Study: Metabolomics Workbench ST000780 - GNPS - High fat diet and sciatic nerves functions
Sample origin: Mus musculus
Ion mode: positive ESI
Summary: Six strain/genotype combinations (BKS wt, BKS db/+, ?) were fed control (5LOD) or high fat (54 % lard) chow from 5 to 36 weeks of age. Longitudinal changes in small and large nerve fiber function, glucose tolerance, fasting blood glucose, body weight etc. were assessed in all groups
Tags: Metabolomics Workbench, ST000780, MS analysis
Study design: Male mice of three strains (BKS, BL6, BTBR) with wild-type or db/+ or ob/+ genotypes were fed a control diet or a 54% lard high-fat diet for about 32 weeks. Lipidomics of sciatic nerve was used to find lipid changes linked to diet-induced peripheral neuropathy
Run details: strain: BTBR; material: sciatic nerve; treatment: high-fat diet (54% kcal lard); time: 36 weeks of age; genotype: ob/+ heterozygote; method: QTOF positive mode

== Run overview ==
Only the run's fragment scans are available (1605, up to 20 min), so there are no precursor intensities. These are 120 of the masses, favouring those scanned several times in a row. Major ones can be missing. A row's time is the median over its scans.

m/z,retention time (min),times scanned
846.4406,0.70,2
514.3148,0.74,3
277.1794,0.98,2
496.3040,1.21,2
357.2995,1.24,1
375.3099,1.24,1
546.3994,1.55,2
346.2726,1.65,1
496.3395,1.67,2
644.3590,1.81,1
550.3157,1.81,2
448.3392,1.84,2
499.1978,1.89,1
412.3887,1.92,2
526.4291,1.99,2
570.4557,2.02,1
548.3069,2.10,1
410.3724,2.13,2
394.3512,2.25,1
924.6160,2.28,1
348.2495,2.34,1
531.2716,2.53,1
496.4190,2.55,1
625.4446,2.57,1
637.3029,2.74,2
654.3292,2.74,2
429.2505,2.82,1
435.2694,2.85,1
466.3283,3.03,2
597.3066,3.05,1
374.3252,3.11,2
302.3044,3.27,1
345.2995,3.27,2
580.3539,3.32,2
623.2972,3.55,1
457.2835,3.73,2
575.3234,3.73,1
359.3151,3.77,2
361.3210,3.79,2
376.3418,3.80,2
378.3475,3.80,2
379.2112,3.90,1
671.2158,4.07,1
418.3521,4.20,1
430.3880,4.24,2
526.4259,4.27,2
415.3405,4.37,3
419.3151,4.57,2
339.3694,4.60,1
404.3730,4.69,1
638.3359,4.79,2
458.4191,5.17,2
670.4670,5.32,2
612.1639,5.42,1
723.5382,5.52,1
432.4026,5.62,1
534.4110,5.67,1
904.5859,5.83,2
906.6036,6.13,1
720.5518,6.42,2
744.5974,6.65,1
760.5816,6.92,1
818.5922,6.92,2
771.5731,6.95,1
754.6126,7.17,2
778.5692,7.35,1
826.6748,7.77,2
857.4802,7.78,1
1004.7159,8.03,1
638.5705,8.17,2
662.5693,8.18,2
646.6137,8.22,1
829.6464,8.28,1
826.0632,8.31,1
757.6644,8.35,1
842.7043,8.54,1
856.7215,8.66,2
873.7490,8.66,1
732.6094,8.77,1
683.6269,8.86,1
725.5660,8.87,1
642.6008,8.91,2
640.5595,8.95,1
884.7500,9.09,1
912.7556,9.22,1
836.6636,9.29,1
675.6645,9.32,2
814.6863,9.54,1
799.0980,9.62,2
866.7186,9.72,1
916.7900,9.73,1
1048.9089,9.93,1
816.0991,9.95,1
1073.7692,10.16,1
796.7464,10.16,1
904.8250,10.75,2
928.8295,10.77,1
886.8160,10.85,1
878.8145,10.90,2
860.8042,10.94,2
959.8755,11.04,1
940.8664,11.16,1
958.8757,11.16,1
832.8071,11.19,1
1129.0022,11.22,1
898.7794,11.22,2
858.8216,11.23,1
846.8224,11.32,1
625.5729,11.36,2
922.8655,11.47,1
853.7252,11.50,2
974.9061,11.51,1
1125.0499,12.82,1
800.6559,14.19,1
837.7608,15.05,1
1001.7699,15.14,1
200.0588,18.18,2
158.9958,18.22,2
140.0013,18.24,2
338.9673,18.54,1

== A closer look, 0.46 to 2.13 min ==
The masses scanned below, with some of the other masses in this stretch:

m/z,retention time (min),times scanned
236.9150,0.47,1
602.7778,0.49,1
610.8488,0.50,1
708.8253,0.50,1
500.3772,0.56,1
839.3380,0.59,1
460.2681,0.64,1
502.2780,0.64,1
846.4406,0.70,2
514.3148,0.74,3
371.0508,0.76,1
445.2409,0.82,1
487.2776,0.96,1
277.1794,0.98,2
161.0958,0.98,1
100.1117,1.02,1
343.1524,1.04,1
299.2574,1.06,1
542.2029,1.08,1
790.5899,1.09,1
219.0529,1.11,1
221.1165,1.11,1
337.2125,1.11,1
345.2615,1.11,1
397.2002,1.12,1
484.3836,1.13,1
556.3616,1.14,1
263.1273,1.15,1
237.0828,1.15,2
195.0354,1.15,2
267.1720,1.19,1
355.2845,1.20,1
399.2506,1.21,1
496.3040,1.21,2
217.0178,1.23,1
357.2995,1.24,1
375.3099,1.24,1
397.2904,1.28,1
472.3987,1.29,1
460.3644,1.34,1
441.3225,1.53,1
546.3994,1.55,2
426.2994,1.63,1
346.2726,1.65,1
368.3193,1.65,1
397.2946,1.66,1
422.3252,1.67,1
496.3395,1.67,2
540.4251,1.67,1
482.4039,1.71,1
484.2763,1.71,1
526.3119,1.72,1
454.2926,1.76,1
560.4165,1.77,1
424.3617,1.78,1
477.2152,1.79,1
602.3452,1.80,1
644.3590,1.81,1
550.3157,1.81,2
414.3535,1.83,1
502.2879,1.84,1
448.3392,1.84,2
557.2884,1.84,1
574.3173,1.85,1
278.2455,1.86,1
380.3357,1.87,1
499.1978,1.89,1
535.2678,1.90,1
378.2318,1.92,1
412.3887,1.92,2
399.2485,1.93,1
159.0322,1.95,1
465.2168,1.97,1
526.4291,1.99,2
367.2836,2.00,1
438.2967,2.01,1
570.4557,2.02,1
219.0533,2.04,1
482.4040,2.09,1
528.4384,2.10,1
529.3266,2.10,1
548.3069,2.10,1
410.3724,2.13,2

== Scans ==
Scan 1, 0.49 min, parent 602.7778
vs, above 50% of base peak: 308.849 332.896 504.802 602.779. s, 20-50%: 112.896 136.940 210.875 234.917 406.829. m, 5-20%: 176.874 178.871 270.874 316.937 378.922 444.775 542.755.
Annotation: Likely inorganic or metal-containing ion.

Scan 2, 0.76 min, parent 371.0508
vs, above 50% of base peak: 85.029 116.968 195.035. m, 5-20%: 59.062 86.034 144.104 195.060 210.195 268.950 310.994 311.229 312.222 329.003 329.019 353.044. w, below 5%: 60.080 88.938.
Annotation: Small ions: 85.029 C4H5O2+. Commonly read as 85.029 (the acylcarnitine marker), though other structures fit. Ranked ion formulas (unconfirmed): C15H16FN2O4S2+ 0.36.

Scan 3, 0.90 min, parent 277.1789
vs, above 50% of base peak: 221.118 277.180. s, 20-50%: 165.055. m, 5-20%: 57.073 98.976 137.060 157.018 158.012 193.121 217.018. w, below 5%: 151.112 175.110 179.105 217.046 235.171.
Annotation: C17H25O3+; most likely C17H24O3 as [M+H]+. No structure assigned.
Peaks: m/z 137.060 C8H9O2+; m/z 165.055 C9H9O3+; m/z 193.121 C12H17O2+ (C5H8O lost); m/z 221.118 C13H17O3+ (C4H8 lost); m/z 277.180 C17H25O3+ (precursor)

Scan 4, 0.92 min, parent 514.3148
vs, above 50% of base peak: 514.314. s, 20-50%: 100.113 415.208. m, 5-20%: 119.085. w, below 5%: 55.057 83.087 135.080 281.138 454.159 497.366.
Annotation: Small ions: 119.085 C9H11+, 100.113 C6H14N+, 83.087 C6H11+.

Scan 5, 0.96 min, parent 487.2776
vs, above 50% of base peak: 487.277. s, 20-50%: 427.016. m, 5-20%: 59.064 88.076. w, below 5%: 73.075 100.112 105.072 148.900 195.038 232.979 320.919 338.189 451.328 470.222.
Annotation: Small ions: 100.112 C6H14N+, 88.076 C4H10NO+, 73.075 C3H9N2+.

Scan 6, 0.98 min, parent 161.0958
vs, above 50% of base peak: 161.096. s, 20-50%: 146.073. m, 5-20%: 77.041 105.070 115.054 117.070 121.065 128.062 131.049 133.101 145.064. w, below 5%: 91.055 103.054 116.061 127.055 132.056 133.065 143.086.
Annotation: Ion formula C11H13O+; adduct and structure open.
Peaks: m/z 91.055 C7H7+ (C4H6O lost); m/z 103.054 C8H7+ (C3H6O lost); m/z 105.070 C8H9+ (C3H4O lost); m/z 115.054 C9H7+ (C2H6O lost); m/z 117.070 C9H9+ (C2H4O lost); m/z 121.065 C8H9O+ (C3H4 lost); m/z 127.055 C10H7+; m/z 128.062 C10H8+•; m/z 131.049 C9H7O+ (C2H6 lost); m/z 133.065 C9H9O+ (C2H4 lost); m/z 133.101 C10H13+ (CO lost); m/z 143.086 C11H11+ (H2O lost); m/z 145.064 C10H9O+ (CH4 lost); m/z 146.073 C10H10O+•; m/z 161.096 C11H13O+ (precursor)

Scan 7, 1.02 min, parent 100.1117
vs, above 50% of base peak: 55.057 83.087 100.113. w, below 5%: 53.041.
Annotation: Ion formula C6H14N+; adduct and structure open.

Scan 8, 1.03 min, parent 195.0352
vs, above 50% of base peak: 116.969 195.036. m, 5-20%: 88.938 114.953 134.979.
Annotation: Likely inorganic or metal-containing ion.

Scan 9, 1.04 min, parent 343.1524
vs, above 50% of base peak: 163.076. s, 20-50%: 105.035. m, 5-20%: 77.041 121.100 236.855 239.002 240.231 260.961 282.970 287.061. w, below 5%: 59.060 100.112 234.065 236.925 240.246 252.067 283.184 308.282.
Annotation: [M+H]+ of C20H22O5; best candidate, uncertain: Di(propylene glycol) dibenzoate, CC(COCC(C)OC(=O)c1ccccc1)OC(=O)c1ccccc1.
Chance of each structure for C20H22O5 [M+H]+: 0.67 Di(propylene glycol) dibenzoate, CC(COCC(C)OC(=O)c1ccccc1)OC(=O)c1ccccc1; 0.08 3-(3-benzoyloxypropoxy)propyl benzoate, O=C(OCCCOCCCOC(=O)c1ccccc1)c1ccccc1; 0.07 2-(2-benzoyloxypropoxy)propyl benzoate, CC(COC(=O)c1ccccc1)OCC(C)OC(=O)c1ccccc1; 0.18 other
Peaks: m/z 163.076 C10H11O2+

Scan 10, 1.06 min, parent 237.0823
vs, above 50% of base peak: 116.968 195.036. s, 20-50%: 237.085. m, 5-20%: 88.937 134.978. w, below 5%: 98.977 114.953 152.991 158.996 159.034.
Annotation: Likely inorganic or metal-containing ion.

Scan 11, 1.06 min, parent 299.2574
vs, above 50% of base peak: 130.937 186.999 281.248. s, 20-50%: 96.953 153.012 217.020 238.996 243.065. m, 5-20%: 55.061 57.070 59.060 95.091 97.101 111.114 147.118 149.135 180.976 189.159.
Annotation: Best ion formula, uncertain: C18H35O3+. Much of the strong signal is not assigned to this ion.

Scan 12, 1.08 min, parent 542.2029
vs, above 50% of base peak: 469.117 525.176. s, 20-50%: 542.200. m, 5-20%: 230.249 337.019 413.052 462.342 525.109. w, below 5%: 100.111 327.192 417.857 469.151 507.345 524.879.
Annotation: Ranked ion formulas (unconfirmed): C25H36NO10S+ 0.27.

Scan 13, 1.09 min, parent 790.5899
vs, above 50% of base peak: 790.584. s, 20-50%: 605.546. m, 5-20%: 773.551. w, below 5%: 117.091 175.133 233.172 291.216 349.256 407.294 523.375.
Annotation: C39H84NO14+; most likely C39H80O14 as [M+NH4]+. No structure assigned.

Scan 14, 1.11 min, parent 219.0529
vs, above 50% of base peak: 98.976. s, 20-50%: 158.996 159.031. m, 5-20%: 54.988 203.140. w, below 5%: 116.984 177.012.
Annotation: Likely metal adduct ion.

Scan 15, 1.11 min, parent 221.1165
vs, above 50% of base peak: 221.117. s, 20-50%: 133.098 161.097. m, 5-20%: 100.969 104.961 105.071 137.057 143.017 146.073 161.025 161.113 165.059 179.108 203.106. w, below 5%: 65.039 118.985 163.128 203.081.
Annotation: Ion formula C13H17O3+; adduct and structure open.

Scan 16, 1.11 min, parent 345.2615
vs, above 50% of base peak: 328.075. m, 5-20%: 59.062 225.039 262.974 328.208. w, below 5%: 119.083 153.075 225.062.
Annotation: Best ion formula, uncertain: C19H37O5+. This ion alone may not settle the call. Much of the strong signal is not assigned to this ion.

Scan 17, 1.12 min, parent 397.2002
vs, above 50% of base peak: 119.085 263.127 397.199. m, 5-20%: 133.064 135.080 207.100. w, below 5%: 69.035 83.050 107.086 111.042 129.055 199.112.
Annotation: Ion formula C24H29O5+; adduct and structure open.
Chance of each structure for C24H30O6 [M+H-H2O]+: 0.21 Dimethyldibenzylidene sorbitol, Cc1ccc(C2OC3COC(c4ccc(C)c(C)c4)OC3C(C(O)CO)O2)cc1C; 0.04 Cc1ccc(C)c(C2OC3COC(c4cc(C)ccc4C)OC3C(C(O)CO)O2)c1; 0.75 other
Peaks: m/z 107.086 C8H11+; m/z 119.085 C9H11+; m/z 129.055 C6H9O3+; m/z 133.064 C9H9O+; m/z 135.080 C9H11O+; m/z 199.112 C14H15O+; m/z 263.127 C15H19O4+; m/z 397.199 C24H29O5+ (precursor)

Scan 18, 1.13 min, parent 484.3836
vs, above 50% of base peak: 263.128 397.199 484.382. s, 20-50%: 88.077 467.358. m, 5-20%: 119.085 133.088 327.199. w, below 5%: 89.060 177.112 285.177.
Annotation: Best ion formula, uncertain: C24H54NO8+.

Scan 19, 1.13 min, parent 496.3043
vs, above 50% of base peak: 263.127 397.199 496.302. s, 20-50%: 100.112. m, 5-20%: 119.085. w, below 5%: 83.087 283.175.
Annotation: Ranked ion formulas (unconfirmed): C30H42NO5+ 0.61; C23H47NO8P+ 0.09. Assuming C30H42NO5+: peaks explained: 397.199 C24H29O5+, 263.127 C15H19O4+, 119.085 C9H11+, 100.112 C6H14N+, 83.087 C6H11+.

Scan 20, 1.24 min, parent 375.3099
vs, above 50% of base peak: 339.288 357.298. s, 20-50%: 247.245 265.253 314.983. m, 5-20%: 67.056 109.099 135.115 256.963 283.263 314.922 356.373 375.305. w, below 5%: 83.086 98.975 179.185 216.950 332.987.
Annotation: Ion formula C21H43O5+; adduct and structure open. This ion alone may not settle the call.
Peaks: m/z 83.086 C6H11+; m/z 265.253 C18H33O+; m/z 283.263 C18H35O2+ (C3H8O3 lost); m/z 339.288 C21H39O3+ (2 H2O lost); m/z 357.298 C21H41O4+ (H2O lost)

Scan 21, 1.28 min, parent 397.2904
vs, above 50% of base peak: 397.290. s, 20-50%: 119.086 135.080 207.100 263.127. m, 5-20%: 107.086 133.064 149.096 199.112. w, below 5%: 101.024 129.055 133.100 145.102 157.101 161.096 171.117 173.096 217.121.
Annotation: A weak lead: MG 18:0;O, C21H42O5, [M+Na]+. This ion alone may not settle the call.
Peaks: m/z 101.024 C4H5O3+; m/z 107.086 C8H11+; m/z 119.086 C9H11+; m/z 129.055 C6H9O3+; m/z 133.064 C9H9O+; m/z 133.100 C10H13+; m/z 135.080 C9H11O+; m/z 145.102 C11H13+; m/z 149.096 C10H13O+; m/z 157.101 C12H13+; m/z 161.096 C11H13O+; m/z 171.117 C13H15+; m/z 397.290 C21H42NaO5+ (precursor)

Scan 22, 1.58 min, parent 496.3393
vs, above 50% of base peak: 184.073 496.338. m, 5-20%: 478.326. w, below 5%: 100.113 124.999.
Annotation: Ion formula C24H51NO7P+; adduct and structure open. Likely class: Glycerophospholipids.
Peaks: m/z 124.999 C2H6O4P+; m/z 184.073 C5H15NO4P+; m/z 496.338 C24H51NO7P+ (precursor)

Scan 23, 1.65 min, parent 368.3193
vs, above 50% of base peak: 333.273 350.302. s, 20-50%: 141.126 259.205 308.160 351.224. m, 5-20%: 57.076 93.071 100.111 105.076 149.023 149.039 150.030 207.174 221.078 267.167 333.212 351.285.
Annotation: Small ions: 93.071 C7H9+.

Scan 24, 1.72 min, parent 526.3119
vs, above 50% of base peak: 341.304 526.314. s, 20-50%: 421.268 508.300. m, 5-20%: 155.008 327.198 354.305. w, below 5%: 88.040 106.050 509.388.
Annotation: Ion formula C24H49NO9P+; adduct and structure open.
Peaks: m/z 88.040 C3H6NO2+; m/z 106.050 C3H8NO3+; m/z 341.304 C21H41O3+; m/z 526.314 C24H49NO9P+ (precursor)

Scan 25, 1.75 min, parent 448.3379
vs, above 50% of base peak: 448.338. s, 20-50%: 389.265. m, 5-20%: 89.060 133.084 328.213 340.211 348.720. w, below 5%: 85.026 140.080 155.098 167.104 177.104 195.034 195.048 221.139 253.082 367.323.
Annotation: Ion formula C25H47NNaO4+; adduct and structure open. This ion alone may not settle the call.

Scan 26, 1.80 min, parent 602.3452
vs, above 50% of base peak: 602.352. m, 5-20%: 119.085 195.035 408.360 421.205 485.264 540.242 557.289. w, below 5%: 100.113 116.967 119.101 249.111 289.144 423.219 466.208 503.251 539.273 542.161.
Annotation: Precursor loses C2H7N to 557.289. Small ions: 100.113 C6H14N+.

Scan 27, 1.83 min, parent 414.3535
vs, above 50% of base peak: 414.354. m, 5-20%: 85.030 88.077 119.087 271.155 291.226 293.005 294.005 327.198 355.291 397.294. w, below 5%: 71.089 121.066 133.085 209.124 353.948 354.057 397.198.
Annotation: Small ions: 121.066 C8H9O+, 88.077 C4H10NO+.

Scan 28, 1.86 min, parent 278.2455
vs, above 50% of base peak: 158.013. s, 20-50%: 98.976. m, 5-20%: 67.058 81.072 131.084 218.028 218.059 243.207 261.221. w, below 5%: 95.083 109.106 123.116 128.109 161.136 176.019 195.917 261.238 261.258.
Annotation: Best ion formula, uncertain: C18H32NO+. Much of the strong signal is not assigned to this ion.

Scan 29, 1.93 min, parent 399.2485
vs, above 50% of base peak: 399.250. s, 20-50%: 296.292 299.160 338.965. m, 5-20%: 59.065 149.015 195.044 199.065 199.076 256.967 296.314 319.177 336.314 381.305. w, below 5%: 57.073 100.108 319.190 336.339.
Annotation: Best ion formula, uncertain: C18H40O7P+.

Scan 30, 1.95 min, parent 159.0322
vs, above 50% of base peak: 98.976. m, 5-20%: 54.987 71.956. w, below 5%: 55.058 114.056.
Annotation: Likely inorganic or metal-containing ion.

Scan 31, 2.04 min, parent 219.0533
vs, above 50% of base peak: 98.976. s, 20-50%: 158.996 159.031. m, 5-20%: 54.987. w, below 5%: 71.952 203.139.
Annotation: Likely metal adduct ion.

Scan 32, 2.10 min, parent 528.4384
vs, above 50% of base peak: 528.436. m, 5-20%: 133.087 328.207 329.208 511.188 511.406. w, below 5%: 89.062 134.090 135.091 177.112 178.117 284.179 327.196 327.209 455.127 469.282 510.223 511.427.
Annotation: Small ions: 135.091 C8H11N2+, 133.087 C6H13O3+. Commonly read as 133.087 (polyethylene glycol unit), though other structures fit.

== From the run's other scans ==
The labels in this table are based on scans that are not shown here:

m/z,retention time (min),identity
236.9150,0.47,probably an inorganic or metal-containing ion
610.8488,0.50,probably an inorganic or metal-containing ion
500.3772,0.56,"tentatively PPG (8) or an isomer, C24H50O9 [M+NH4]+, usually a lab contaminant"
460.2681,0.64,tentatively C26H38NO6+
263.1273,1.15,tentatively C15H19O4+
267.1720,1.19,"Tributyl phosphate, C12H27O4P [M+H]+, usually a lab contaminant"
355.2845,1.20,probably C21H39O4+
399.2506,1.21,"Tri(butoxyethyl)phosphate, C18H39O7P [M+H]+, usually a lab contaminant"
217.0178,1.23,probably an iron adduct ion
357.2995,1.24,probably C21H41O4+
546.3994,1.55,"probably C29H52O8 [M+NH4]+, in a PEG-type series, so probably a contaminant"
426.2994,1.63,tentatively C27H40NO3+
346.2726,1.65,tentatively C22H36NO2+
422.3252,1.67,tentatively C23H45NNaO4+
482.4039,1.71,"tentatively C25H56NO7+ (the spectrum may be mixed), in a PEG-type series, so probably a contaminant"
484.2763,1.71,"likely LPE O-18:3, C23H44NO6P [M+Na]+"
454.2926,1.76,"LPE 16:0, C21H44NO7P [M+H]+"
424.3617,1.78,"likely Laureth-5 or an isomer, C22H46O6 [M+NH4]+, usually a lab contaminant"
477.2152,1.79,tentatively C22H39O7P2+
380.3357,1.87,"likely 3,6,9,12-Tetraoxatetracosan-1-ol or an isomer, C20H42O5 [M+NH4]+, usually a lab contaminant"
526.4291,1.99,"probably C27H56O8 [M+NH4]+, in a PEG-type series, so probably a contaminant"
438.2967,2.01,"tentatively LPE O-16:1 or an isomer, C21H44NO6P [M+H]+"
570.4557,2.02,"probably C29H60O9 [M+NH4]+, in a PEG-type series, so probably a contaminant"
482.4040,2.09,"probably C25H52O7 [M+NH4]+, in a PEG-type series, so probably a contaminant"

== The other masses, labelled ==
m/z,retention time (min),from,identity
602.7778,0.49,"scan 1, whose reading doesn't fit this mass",no label
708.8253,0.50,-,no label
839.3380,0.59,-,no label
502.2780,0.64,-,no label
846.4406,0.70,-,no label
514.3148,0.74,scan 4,no label
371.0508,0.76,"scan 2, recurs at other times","no label (perhaps background, or a peak's tail)"
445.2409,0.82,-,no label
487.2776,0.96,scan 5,no label
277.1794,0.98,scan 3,probably C17H24O3 [M+H]+
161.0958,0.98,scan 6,C11H13O+
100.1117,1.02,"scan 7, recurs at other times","probably C6H14N+ (perhaps background, or a peak's tail)"
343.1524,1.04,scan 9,"tentatively Di(propylene glycol) dibenzoate, C20H22O5 [M+H]+, usually a lab contaminant"
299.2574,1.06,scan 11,tentatively C18H35O3+ (the spectrum may be mixed)
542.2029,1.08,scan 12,no label
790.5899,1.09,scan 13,probably C39H80O14 [M+NH4]+
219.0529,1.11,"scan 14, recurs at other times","probably a metal adduct ion (perhaps background, or a peak's tail)"
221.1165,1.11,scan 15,probably C13H17O3+
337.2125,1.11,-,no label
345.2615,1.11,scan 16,tentatively C19H37O5+ (the spectrum may be mixed)
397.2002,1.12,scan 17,C24H29O5+
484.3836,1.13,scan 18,tentatively C24H54NO8+
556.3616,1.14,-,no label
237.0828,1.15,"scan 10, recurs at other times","probably an inorganic or metal-containing ion (perhaps background, or a peak's tail)"
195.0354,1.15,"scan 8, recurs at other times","probably an inorganic or metal-containing ion (perhaps background, or a peak's tail)"
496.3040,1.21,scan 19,no label
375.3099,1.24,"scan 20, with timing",probably [M+H]+ of the molecule that gives 397.2904 (tentatively MG 18:0;O)
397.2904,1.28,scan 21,"tentatively MG 18:0;O, C21H42O5 [M+Na]+"
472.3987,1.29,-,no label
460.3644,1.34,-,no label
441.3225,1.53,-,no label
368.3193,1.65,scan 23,no label
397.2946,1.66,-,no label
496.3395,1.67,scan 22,C24H51NO7P+
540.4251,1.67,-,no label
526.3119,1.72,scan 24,C24H49NO9P+
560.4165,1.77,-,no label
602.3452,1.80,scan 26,no label
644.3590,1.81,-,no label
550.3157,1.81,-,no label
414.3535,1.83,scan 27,no label
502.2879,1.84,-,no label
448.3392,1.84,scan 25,probably C25H47NNaO4+
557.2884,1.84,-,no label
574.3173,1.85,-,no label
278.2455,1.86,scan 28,tentatively C18H32NO+ (the spectrum may be mixed)
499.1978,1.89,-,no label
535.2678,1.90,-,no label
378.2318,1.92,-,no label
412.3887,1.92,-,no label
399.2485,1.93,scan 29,tentatively C18H40O7P+
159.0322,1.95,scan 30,probably an inorganic or metal-containing ion
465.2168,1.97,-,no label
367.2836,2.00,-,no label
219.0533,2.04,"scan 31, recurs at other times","probably a metal adduct ion (perhaps background, or a peak's tail)"
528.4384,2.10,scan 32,no label
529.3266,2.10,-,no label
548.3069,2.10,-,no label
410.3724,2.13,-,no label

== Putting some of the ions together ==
- At 1.28 min, 2 masses probably come from one molecule, tentatively MG 18:0;O (C21H42O5): 397.2904 [M+Na]+ and 375.3099 [M+H]+.